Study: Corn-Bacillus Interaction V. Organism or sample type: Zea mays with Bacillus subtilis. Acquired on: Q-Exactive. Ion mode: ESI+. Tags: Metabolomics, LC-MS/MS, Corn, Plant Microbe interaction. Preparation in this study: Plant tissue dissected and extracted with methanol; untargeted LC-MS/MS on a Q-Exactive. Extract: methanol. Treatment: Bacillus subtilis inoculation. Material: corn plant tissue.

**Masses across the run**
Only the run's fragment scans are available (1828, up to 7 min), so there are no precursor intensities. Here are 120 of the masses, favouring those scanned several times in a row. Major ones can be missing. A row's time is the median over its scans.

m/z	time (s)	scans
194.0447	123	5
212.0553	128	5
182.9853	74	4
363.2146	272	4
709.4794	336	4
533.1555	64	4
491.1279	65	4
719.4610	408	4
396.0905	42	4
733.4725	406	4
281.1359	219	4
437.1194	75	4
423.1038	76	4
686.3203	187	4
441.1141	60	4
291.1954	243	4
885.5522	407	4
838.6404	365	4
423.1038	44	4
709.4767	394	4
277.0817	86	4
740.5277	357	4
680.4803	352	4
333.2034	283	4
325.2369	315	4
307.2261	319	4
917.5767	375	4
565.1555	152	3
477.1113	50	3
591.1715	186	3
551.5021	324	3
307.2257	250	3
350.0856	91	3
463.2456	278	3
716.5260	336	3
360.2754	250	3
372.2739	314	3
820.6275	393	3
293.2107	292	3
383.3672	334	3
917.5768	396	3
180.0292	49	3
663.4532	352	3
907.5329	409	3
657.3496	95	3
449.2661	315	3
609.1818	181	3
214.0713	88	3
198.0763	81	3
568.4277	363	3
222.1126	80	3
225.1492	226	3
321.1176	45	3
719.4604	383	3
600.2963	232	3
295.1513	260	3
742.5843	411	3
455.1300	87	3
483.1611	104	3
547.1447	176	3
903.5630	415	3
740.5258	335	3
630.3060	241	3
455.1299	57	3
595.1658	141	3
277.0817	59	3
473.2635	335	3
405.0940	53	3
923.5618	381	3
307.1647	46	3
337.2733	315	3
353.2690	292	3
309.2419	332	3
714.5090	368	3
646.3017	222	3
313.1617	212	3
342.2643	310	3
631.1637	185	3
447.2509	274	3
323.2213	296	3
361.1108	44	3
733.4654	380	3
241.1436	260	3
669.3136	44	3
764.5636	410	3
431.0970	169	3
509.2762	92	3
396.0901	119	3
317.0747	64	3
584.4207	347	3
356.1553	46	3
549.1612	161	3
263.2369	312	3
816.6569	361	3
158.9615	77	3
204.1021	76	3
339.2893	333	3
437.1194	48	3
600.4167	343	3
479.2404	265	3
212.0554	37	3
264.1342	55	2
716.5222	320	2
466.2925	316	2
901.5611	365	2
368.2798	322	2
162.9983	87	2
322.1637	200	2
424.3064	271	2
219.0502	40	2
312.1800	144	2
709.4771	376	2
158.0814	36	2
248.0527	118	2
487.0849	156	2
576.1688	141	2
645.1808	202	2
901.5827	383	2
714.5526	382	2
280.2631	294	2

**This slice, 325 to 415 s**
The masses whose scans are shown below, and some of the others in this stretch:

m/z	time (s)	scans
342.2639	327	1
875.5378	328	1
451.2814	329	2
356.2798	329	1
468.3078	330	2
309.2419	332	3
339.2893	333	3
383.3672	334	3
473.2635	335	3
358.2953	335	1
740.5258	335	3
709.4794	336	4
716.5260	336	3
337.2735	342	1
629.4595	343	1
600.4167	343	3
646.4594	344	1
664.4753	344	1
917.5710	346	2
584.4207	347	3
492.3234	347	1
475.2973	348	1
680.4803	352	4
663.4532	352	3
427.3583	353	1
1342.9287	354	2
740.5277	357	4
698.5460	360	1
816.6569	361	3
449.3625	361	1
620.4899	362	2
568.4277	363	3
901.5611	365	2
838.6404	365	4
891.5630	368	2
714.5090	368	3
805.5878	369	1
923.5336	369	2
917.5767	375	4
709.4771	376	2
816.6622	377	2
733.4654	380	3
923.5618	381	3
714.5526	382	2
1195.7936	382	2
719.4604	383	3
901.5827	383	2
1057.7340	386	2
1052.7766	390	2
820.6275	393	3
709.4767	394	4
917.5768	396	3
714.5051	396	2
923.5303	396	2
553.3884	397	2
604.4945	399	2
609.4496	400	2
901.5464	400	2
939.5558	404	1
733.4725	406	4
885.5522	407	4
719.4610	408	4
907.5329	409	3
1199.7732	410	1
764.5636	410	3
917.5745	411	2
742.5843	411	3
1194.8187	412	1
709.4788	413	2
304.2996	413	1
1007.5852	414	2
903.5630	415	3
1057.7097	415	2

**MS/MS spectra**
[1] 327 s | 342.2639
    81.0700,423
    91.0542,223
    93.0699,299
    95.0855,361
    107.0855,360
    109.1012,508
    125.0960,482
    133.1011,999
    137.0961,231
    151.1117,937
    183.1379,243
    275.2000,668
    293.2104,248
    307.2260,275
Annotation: Composition C19H36NO4+; not identified further. Confidence 1.00.
Peaks: m/z 307.2260 C19H31O3+; m/z 293.2104 C18H29O3+; m/z 275.2000 C18H27O2+; m/z 183.1379 C11H19O2+; m/z 151.1117 C10H15O+; m/z 137.0961 C9H13O+; m/z 133.1011 C10H13+; m/z 125.0960 C8H13O+; m/z 109.1012 C8H13+; m/z 107.0855 C8H11+; m/z 95.0855 C7H11+; m/z 93.0699 C7H9+; m/z 91.0542 C7H7+; m/z 81.0700 C6H9+

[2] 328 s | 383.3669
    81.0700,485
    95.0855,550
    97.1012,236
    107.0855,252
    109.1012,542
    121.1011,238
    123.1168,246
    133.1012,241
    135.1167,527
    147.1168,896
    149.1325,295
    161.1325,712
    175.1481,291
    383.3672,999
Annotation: Composition C28H47+; not identified further. Confidence 1.00. Class: Steroids and steroid derivatives.
Peaks: m/z 383.3672 C28H47+ precursor; m/z 175.1481 C13H19+; m/z 161.1325 C12H17+; m/z 149.1325 C11H17+; m/z 147.1168 C11H15+; m/z 135.1167 C10H15+; m/z 133.1012 C10H13+; m/z 123.1168 C9H15+; m/z 121.1011 C9H13+; m/z 109.1012 C8H13+; m/z 107.0855 C8H11+; m/z 97.1012 C7H13+; m/z 95.0855 C7H11+; m/z 81.0700 C6H9+
Possible structures (probability): Campesterol, CC(C)C(C)CCC(C)C1CCC2C3CC=C4CC(O)CCC4(C)C3CCC12C as [M+H-H2O]+ 26%; 6alpha-hydroxycampestanol, CC(C)C(C)CCC(C)C1CCC2C3CC(O)C4CC(O)CCC4(C)C3CCC12C as [M+H-2H2O]+ 4%; something else 70%

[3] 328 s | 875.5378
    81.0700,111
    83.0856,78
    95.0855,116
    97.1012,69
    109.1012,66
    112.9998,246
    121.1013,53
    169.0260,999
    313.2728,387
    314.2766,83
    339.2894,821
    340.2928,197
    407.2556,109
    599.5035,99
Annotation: Ion formula probably C40H86NaO14P2+. Another ion of the same compound would help confirm this. Confidence 0.52.
Peaks: m/z 339.2894 C21H39O3+; m/z 313.2728 C19H37O3+; m/z 121.1013 C9H13+; m/z 109.1012 C8H13+; m/z 97.1012 C7H13+; m/z 95.0855 C7H11+; m/z 83.0856 C6H11+; m/z 81.0700 C6H9+

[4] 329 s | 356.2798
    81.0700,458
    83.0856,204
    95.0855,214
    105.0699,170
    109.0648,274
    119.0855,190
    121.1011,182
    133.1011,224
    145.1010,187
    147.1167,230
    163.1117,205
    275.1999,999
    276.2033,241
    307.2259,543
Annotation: C20H38NO4+; most likely C20H34O4 as [M+NH4]+. No structure assigned. Confidence 0.93.
Peaks: m/z 307.2259 C19H31O3+; m/z 275.1999 C18H27O2+; m/z 163.1117 C11H15O+; m/z 147.1167 C11H15+; m/z 145.1010 C11H13+; m/z 133.1011 C10H13+; m/z 121.1011 C9H13+; m/z 119.0855 C9H11+; m/z 109.0648 C7H9O+; m/z 105.0699 C8H9+; m/z 95.0855 C7H11+; m/z 83.0856 C6H11+; m/z 81.0700 C6H9+

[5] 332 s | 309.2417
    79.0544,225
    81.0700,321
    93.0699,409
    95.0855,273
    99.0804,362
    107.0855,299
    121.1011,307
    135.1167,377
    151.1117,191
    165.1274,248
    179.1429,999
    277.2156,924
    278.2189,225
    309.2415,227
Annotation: Composition C19H33O3+; not identified further. Confidence 1.00. Class: Fatty Acyls.
Peaks: m/z 309.2415 C19H33O3+ precursor; m/z 277.2156 C18H29O2+; m/z 179.1429 C12H19O+; m/z 165.1274 C11H17O+; m/z 151.1117 C10H15O+; m/z 135.1167 C10H15+; m/z 121.1011 C9H13+; m/z 107.0855 C8H11+; m/z 99.0804 C6H11O+; m/z 95.0855 C7H11+; m/z 93.0699 C7H9+; m/z 81.0700 C6H9+; m/z 79.0544 C6H7+

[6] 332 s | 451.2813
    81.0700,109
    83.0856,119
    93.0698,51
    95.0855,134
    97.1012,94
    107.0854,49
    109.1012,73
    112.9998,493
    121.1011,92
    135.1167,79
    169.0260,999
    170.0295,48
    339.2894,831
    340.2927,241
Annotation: [M+H]+ of C22H43O7P; a weak lead is CCCCCCCCC=CCCCCCCCC(=O)OCC(O)COP(=O)(O)OC or something close to it. Confidence 0.63. Class: Glycerophospholipids.
Peaks: m/z 339.2894 C21H39O3+; m/z 169.0260 C4H10O5P+; m/z 135.1167 C10H15+; m/z 121.1011 C9H13+; m/z 112.9998 CH6O4P+; m/z 109.1012 C8H13+; m/z 107.0854 C8H11+; m/z 97.1012 C7H13+; m/z 95.0855 C7H11+; m/z 93.0698 C7H9+; m/z 83.0856 C6H11+; m/z 81.0700 C6H9+

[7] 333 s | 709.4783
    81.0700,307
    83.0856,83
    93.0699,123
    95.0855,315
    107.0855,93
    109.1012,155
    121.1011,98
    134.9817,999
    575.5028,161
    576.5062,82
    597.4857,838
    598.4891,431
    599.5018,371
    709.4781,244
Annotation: C38H71NaO8P+; most likely C38H71O8P as [M+Na]+. No structure assigned. Confidence 0.93. Class: Glycerophospholipids.
Peaks: m/z 709.4781 C38H71NaO8P+ precursor; m/z 599.5018 C37H68NaO4+; m/z 134.9817 CH5NaO4P+; m/z 121.1011 C9H13+; m/z 109.1012 C8H13+; m/z 107.0855 C8H11+; m/z 95.0855 C7H11+; m/z 93.0699 C7H9+; m/z 83.0856 C6H11+; m/z 81.0700 C6H9+

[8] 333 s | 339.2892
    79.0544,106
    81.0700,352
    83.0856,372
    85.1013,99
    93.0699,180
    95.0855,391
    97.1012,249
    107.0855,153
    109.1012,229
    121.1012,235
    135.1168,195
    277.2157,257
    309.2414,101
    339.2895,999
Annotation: Composition C21H39O3+; not identified further. Confidence 1.00. Class: Glycerolipids.
Peaks: m/z 339.2895 C21H39O3+ precursor; m/z 309.2414 C19H33O3+; m/z 277.2157 C18H29O2+; m/z 135.1168 C10H15+; m/z 121.1012 C9H13+; m/z 109.1012 C8H13+; m/z 107.0855 C8H11+; m/z 97.1012 C7H13+; m/z 95.0855 C7H11+; m/z 93.0699 C7H9+; m/z 85.1013 C6H13+; m/z 83.0856 C6H11+; m/z 81.0700 C6H9+; m/z 79.0544 C6H7+

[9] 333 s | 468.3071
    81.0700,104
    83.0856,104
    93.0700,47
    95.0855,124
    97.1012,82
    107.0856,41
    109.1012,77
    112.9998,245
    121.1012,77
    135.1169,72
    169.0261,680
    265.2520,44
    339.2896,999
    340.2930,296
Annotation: Comes out with scan 6, and together they fit one molecule, C22H43O7P, as [M+H]+ there and [M+NH4]+ here. The ion is then C22H47NO7P+.
Peaks: m/z 339.2896 C21H39O3+; m/z 265.2520 C18H33O+; m/z 169.0261 C4H10O5P+; m/z 135.1169 C10H15+; m/z 121.1012 C9H13+; m/z 112.9998 CH6O4P+; m/z 109.1012 C8H13+; m/z 107.0856 C8H11+; m/z 97.1012 C7H13+; m/z 95.0855 C7H11+; m/z 93.0700 C7H9+; m/z 83.0856 C6H11+; m/z 81.0700 C6H9+
Possible structures for C22H43O7P [M+NH4]+ (probability): CCCCCCCCC=CCCCCCCCC(=O)OCC(O)COP(=O)(O)OC 49%; CCCCCCCCC=CCCCCCCCC(=O)OC(CO)COP(=O)(O)OC 7%; something else 44%

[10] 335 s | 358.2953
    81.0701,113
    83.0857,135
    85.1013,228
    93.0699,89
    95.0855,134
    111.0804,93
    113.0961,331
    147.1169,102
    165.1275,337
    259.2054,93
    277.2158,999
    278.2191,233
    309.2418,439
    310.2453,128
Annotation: C20H40NO4+; most likely C20H36O4 as [M+NH4]+. No structure assigned. Confidence 0.94.
Peaks: m/z 309.2418 C19H33O3+; m/z 277.2158 C18H29O2+; m/z 259.2054 C18H27O+; m/z 165.1275 C11H17O+; m/z 147.1169 C11H15+; m/z 113.0961 C7H13O+; m/z 111.0804 C7H11O+; m/z 95.0855 C7H11+; m/z 93.0699 C7H9+; m/z 85.1013 C6H13+; m/z 83.0857 C6H11+; m/z 81.0701 C6H9+
Possible structures for C20H36O4 [M+NH4]+ (probability): dimethyl (E)-octadec-9-enedioate, COC(=O)CCCCCCCC=CCCCCCCCC(=O)OC 10%; something else 90%

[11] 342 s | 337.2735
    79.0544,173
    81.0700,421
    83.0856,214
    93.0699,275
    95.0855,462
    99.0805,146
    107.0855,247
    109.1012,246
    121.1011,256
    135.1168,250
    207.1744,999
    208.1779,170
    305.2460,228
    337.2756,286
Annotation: Composition C21H37O3+; not identified further. Confidence 0.99.
Peaks: m/z 337.2756 C21H37O3+ precursor; m/z 305.2460 C20H33O2+; m/z 207.1744 C14H23O+; m/z 135.1168 C10H15+; m/z 121.1011 C9H13+; m/z 109.1012 C8H13+; m/z 107.0855 C8H11+; m/z 99.0805 C6H11O+; m/z 95.0855 C7H11+; m/z 93.0699 C7H9+; m/z 83.0856 C6H11+; m/z 81.0700 C6H9+; m/z 79.0544 C6H7+

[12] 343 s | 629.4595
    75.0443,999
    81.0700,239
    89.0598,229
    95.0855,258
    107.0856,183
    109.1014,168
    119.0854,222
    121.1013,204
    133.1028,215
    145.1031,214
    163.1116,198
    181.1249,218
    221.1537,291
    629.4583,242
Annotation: By mass alone: 121.1013 C9H13+, 119.0854 C9H11+, 109.1014 C8H13+, 107.0856 C8H11+, 95.0855 C7H11+, 89.0598 C4H9O2+, 81.0700 C6H9+, 75.0443 C3H7O2+. No formula scored well. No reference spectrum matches.

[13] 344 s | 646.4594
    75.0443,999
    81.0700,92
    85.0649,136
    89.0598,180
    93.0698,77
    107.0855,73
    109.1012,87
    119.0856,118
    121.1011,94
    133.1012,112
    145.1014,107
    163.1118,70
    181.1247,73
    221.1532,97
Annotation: By mass alone: 163.1118 C11H15O+, 145.1014 C11H13+, 133.1012 C10H13+, 121.1011 C9H13+, 119.0856 C9H11+, 109.1012 C8H13+, 107.0855 C8H11+, 93.0698 C7H9+, 89.0598 C4H9O2+, 85.0649 C5H9O+, 81.0700 C6H9+, 75.0443 C3H7O2+. Candidate ion formulas, none certain: C38H65NO5P+ 0.23. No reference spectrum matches.

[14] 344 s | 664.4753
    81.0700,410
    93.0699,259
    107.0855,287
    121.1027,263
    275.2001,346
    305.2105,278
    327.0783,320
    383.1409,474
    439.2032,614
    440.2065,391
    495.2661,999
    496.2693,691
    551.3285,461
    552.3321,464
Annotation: By mass alone: 107.0855 C8H11+, 93.0699 C7H9+, 81.0700 C6H9+. No formula scored well. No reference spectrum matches.

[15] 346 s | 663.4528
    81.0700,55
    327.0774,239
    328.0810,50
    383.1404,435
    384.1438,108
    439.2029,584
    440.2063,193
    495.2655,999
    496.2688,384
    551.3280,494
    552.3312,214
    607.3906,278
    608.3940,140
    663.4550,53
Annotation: Putatively Tris(2,4-di-tert-butylphenyl)phosphate (C42H63O4P, [M+H]+): CC(C)(C)c1ccc(OP(=O)(Oc2ccc(C(C)(C)C)cc2C(C)(C)C)Oc2ccc(C(C)(C)C)cc2C(C)(C)C)c(C(C)(C)C)c1 No standard was run, so an isomer is possible. (Organic acids and derivatives > Organic phosphoric acids and derivatives).
Peaks: m/z 663.4550 C42H64O4P+ precursor; m/z 607.3906 C38H56O4P+; m/z 551.3280 C34H48O4P+; m/z 495.2655 C30H40O4P+; m/z 439.2029 C26H32O4P+; m/z 383.1404 C22H24O4P+; m/z 327.0774 C18H16O4P+

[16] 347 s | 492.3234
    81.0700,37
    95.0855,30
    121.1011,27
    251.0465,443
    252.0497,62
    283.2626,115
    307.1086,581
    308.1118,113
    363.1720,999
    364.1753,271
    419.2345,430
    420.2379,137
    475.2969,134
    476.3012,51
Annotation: [M+NH4]+ of C28H43O4P; best candidate, uncertain: bis(2,4-ditert-butylphenyl) hydrogen phosphate, CC(C)(C)c1ccc(OP(=O)(O)Oc2ccc(C(C)(C)C)cc2C(C)(C)C)c(C(C)(C)C)c1. Confidence 0.63. Class: Organic phosphoric acids and derivatives.
Peaks: m/z 475.2969 C28H44O4P+; m/z 419.2345 C24H36O4P+; m/z 363.1720 C20H28O4P+; m/z 307.1086 C16H20O4P+; m/z 251.0465 C12H12O4P+
Possible structures for C28H43O4P [M+NH4]+ (probability): bis(2,4-ditert-butylphenyl) hydrogen phosphate, CC(C)(C)c1ccc(OP(=O)(O)Oc2ccc(C(C)(C)C)cc2C(C)(C)C)c(C(C)(C)C)c1 63%; bis(2,6-ditert-butylphenyl) hydrogen phosphate, CC(C)(C)c1cccc(C(C)(C)C)c1OP(=O)(O)Oc1c(C(C)(C)C)cccc1C(C)(C)C 4%; bis(3,5-ditert-butylphenyl) hydrogen phosphate, CC(C)(C)c1cc(OP(=O)(O)Oc2cc(C(C)(C)C)cc(C(C)(C)C)c2)cc(C(C)(C)C)c1 3%; something else 30%

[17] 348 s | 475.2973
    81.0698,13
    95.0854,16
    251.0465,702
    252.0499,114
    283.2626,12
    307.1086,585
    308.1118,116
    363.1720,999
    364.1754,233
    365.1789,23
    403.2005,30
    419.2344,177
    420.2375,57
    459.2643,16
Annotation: Comes out with scan 16, and the two masses fit one molecule, C28H43O4P, as [M+NH4]+ there and [M+H]+ here. The ion is then C28H44O4P+.
Peaks: m/z 419.2344 C24H36O4P+; m/z 363.1720 C20H28O4P+; m/z 307.1086 C16H20O4P+; m/z 251.0465 C12H12O4P+

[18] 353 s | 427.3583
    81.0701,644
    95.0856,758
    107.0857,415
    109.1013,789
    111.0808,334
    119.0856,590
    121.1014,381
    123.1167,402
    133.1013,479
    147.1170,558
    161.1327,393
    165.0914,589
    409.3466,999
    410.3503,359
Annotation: Composition C29H47O2+; not identified further. Confidence 0.99. Class: Steroids and steroid derivatives.
Peaks: m/z 409.3466 C29H45O+; m/z 165.0914 C10H13O2+; m/z 161.1327 C12H17+; m/z 147.1170 C11H15+; m/z 133.1013 C10H13+; m/z 123.1167 C9H15+; m/z 121.1014 C9H13+; m/z 119.0856 C9H11+; m/z 111.0808 C7H11O+; m/z 109.1013 C8H13+; m/z 107.0857 C8H11+; m/z 95.0856 C7H11+; m/z 81.0701 C6H9+

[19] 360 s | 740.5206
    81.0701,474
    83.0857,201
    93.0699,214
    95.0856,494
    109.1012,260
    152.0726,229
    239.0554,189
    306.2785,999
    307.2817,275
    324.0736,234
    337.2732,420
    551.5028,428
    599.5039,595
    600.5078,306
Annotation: Lipid: PE 36:4 (C41H74NO8P, [M+H]+).
Peaks: m/z 599.5039 C39H67O4+; m/z 551.5028 C35H67O4+; m/z 337.2732 C21H37O3+; m/z 306.2785 C20H36NO+; m/z 109.1012 C8H13+; m/z 95.0856 C7H11+; m/z 93.0699 C7H9+; m/z 83.0857 C6H11+; m/z 81.0701 C6H9+

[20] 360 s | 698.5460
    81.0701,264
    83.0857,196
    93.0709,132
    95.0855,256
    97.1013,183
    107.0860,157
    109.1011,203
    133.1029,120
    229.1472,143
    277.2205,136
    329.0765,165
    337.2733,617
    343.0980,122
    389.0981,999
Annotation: By mass alone: 109.1011 C8H13+, 107.0860 C8H11+, 97.1013 C7H13+, 95.0855 C7H11+, 83.0857 C6H11+, 81.0701 C6H9+. No formula scored well. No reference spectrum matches.

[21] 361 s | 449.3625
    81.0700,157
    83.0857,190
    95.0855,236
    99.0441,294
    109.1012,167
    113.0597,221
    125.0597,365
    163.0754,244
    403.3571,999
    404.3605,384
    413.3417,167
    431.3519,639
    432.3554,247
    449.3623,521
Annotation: Composition C28H49O4+; not identified further. Confidence 0.94.
Peaks: m/z 449.3623 C28H49O4+ precursor; m/z 431.3519 C28H47O3+; m/z 413.3417 C28H45O2+; m/z 403.3571 C27H47O2+; m/z 163.0754 C10H11O2+; m/z 125.0597 C7H9O2+; m/z 113.0597 C6H9O2+; m/z 109.1012 C8H13+; m/z 99.0441 C5H7O2+; m/z 95.0855 C7H11+; m/z 83.0857 C6H11+; m/z 81.0700 C6H9+
Possible structures for C28H48O4 [M+H]+ (probability): CC(=O)C1(O)C(C)=C(C)C(=O)C12CCC(CCCC(C)CCCC(C)CCCC(C)C)O2 20%; something else 80%

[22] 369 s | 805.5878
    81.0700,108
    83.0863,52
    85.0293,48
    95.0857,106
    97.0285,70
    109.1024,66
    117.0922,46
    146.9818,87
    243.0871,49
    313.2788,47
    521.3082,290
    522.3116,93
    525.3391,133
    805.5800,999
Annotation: By mass alone: 97.0285 C5H5O2+, 95.0857 C7H11+, 85.0293 C4H5O2+, 83.0863 C6H11+, 81.0700 C6H9+. No formula scored well. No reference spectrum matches.

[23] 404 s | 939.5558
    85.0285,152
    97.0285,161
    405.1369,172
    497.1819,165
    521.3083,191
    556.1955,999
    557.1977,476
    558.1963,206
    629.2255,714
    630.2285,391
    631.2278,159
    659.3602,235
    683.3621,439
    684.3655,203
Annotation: By mass alone: 97.0285 C5H5O2+, 85.0285 C4H5O2+. No formula scored well. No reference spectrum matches.

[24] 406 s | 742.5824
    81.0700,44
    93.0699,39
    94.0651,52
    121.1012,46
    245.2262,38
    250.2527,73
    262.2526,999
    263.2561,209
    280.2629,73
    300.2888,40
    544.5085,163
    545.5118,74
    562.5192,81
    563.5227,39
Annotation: Lipid HexCer 36:2;O3 (C42H79NO9, [M+H]+); chains and positions are not fixed. Confidence 0.97.
Peaks: m/z 562.5192 C36H68NO3+; m/z 544.5085 C36H66NO2+; m/z 280.2629 C18H34NO+; m/z 262.2526 C18H32N+; m/z 250.2527 C17H32N+; m/z 121.1012 C9H13+; m/z 94.0651 C6H8N+; m/z 81.0700 C6H9+

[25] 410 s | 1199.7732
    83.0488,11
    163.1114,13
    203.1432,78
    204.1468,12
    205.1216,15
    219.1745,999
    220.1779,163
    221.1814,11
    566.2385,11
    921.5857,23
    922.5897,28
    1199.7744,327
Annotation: [M+Na]+ of C73H108O12: Antioxidant 1010, CC(C)(C)c1cc(CCC(=O)OCC(COC(=O)CCc2cc(C(C)(C)C)c(O)c(C(C)(C)C)c2)(COC(=O)CCc2cc(C(C)(C)C)c(O)c(C(C)(C)C)c2)COC(=O)CCc2cc(C(C)(C)C)c(O)c(C(C)(C)C)c2)cc(C(C)(C)C)c1O. Confidence 0.96.
Peaks: m/z 1199.7744 C73H108NaO12+ precursor; m/z 219.1745 C15H23O+; m/z 203.1432 C14H19O+
Possible structures for C73H108O12 [M+Na]+ (probability): Antioxidant 1010, CC(C)(C)c1cc(CCC(=O)OCC(COC(=O)CCc2cc(C(C)(C)C)c(O)c(C(C)(C)C)c2)(COC(=O)CCc2cc(C(C)(C)C)c(O)c(C(C)(C)C)c2)COC(=O)CCc2cc(C(C)(C)C)c(O)c(C(C)(C)C)c2)cc(C(C)(C)C)c1O 96%; something else 4%

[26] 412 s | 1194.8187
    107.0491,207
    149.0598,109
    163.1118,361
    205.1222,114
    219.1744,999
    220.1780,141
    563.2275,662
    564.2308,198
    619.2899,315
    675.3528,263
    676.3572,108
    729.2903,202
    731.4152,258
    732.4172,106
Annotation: Appears at about the same time as scan 25, and the two masses fit one molecule, C73H108O12, as [M+Na]+ there and [M+NH4]+ here. [M+NH4]+ of C73H108O12, probably Antioxidant 1010, CC(C)(C)c1cc(CCC(=O)OCC(COC(=O)CCc2cc(C(C)(C)C)c(O)c(C(C)(C)C)c2)(COC(=O)CCc2cc(C(C)(C)C)c(O)c(C(C)(C)C)c2)COC(=O)CCc2cc(C(C)(C)C)c(O)c(C(C)(C)C)c2)cc(C(C)(C)C)c1O. Confidence 0.83.
Peaks: m/z 731.4152 C44H59O9+; m/z 729.2903 C41H45O12+; m/z 675.3528 C40H51O9+; m/z 219.1744 C15H23O+; m/z 205.1222 C13H17O2+; m/z 163.1118 C11H15O+; m/z 149.0598 C9H9O2+; m/z 107.0491 C7H7O+ hydroxybenzyl
Possible structures for C73H108O12 [M+NH4]+ (probability): Antioxidant 1010, CC(C)(C)c1cc(CCC(=O)OCC(COC(=O)CCc2cc(C(C)(C)C)c(O)c(C(C)(C)C)c2)(COC(=O)CCc2cc(C(C)(C)C)c(O)c(C(C)(C)C)c2)COC(=O)CCc2cc(C(C)(C)C)c(O)c(C(C)(C)C)c2)cc(C(C)(C)C)c1O 83%; something else 17%

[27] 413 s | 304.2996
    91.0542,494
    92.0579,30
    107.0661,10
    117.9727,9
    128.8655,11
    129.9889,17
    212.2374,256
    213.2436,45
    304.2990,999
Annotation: [M]+ of C21H38N: Benzododecinium, CCCCCCCCCCCC[N+](C)(C)Cc1ccccc1, or an isomer much like it. Confidence 0.94. Class: Benzene and substituted derivatives.
Peaks: m/z 304.2990 C21H38N+ precursor; m/z 212.2374 C14H30N+; m/z 91.0542 C7H7+

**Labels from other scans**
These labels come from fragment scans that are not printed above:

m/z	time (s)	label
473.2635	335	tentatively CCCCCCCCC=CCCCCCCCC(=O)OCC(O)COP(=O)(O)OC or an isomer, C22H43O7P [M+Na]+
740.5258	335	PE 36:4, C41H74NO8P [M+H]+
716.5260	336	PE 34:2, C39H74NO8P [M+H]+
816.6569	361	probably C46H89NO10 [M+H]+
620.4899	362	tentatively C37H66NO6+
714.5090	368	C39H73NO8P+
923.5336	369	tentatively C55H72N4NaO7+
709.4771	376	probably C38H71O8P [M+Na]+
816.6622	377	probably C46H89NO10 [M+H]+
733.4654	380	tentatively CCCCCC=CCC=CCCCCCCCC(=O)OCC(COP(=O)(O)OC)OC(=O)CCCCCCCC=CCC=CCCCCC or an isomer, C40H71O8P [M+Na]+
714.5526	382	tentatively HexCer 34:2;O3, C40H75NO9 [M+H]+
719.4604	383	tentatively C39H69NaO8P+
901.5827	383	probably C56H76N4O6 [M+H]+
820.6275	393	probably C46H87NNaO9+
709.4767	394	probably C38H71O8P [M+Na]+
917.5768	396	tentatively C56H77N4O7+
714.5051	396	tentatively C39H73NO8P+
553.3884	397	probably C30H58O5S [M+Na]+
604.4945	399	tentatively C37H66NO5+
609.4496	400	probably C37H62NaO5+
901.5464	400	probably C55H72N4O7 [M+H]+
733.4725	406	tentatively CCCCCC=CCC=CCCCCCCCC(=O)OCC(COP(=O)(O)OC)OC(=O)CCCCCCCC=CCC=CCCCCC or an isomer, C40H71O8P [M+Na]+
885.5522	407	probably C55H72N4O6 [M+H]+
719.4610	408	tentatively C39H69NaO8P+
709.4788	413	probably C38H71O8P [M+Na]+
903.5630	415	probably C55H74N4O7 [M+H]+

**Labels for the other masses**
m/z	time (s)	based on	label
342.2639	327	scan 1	C19H36NO4+
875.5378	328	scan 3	tentatively C40H86NaO14P2+
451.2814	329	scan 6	tentatively CCCCCCCCC=CCCCCCCCC(=O)OCC(O)COP(=O)(O)OC or an isomer, C22H43O7P [M+H]+
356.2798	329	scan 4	probably C20H34O4 [M+NH4]+
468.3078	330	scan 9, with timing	probably [M+NH4]+ of the molecule that gives 451.2814 (tentatively CCCCCCCCC=CCCCCCCCC(=O)OCC(O)COP(=O)(O)OC or an isomer)
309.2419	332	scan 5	C19H33O3+
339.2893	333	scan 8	C21H39O3+
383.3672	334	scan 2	C28H47+
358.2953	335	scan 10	probably C20H36O4 [M+NH4]+
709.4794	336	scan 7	probably C38H71O8P [M+Na]+
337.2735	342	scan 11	C21H37O3+
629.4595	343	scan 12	not assigned
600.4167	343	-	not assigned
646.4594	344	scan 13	not assigned
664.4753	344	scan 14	not assigned
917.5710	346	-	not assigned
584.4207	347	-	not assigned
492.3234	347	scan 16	tentatively bis(2,4-ditert-butylphenyl) hydrogen phosphate, C28H43O4P [M+NH4]+, usually a lab contaminant
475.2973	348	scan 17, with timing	probably [M+H]+ of the molecule that gives 492.3234 (C28H43O4P), usually a lab contaminant
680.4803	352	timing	probably [M+NH4]+ of the molecule that gives 663.4532 (putatively Tris(2,4-di-tert-butylphenyl)phosphate), usually a lab contaminant
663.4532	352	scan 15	putatively Tris(2,4-di-tert-butylphenyl)phosphate, C42H63O4P [M+H]+, usually a lab contaminant
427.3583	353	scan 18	C29H47O2+
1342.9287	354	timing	probably [2M+NH4]+ of the molecule that gives 663.4532 (putatively Tris(2,4-di-tert-butylphenyl)phosphate), usually a lab contaminant
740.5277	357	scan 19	PE 36:4, C41H74NO8P [M+H]+
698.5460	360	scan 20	not assigned
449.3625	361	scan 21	C28H49O4+
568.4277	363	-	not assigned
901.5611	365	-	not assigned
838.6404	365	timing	probably [M+Na]+ of the molecule that gives 816.6569 (C46H89NO10)
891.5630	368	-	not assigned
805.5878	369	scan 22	not assigned
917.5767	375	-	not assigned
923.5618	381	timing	probably [M+Na]+ of the molecule that gives 901.5827 (C56H76N4O6)
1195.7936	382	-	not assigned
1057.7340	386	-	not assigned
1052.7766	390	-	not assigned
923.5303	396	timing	probably [M+Na]+ of the molecule that gives 901.5464 (C55H72N4O7)
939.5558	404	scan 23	not assigned
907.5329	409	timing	probably [M+Na]+ of the molecule that gives 885.5522 (C55H72N4O6)
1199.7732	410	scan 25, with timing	probably [M+Na]+ of the molecule that gives 1194.8187 (likely Antioxidant 1010), usually a lab contaminant
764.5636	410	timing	probably [M+Na]+ of the molecule that gives 742.5843 (HexCer 36:2;O3)
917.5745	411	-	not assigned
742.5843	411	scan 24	HexCer 36:2;O3, C42H79NO9 [M+H]+
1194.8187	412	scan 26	likely Antioxidant 1010, C73H108O12 [M+NH4]+, usually a lab contaminant
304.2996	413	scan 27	Benzododecinium or an isomer, C21H38N [M]+, usually a lab contaminant
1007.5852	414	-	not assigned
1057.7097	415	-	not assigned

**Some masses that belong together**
- At 329 s, 2 masses probably come from one molecule, tentatively CCCCCCCCC=CCCCCCCCC(=O)OCC(O)COP(=O)(O)OC or an isomer (C22H43O7P): 451.2814 [M+H]+ and 468.3078 [M+NH4]+.
- At 347 s, 2 masses probably come from one molecule, tentatively bis(2,4-ditert-butylphenyl) hydrogen phosphate (C28H43O4P), usually a lab contaminant: 492.3234 [M+NH4]+ and 475.2973 [M+H]+.
- At 352 s, 3 masses probably come from one molecule, putatively Tris(2,4-di-tert-butylphenyl)phosphate (C42H63O4P), usually a lab contaminant: 663.4532 [M+H]+, 680.4803 [M+NH4]+ and 1342.9287 [2M+NH4]+.
- At 361 s, 2 masses probably come from one molecule, C46H89NO10: 816.6569 [M+H]+ and 838.6404 [M+Na]+.
- At 383 s, 2 masses probably come from one molecule, C56H76N4O6: 901.5827 [M+H]+ and 923.5618 [M+Na]+.
- At 400 s, 2 masses probably come from one molecule, C55H72N4O7: 901.5464 [M+H]+ and 923.5303 [M+Na]+.
- At 407 s, 2 masses probably come from one molecule, C55H72N4O6: 885.5522 [M+H]+ and 907.5329 [M+Na]+.
- At 411 s, 2 masses probably come from one molecule, HexCer 36:2;O3 (C42H79NO9): 742.5843 [M+H]+ and 764.5636 [M+Na]+.
- At 412 s, 2 masses probably come from one molecule, likely Antioxidant 1010 (C73H108O12), usually a lab contaminant: 1194.8187 [M+NH4]+ and 1199.7732 [M+Na]+.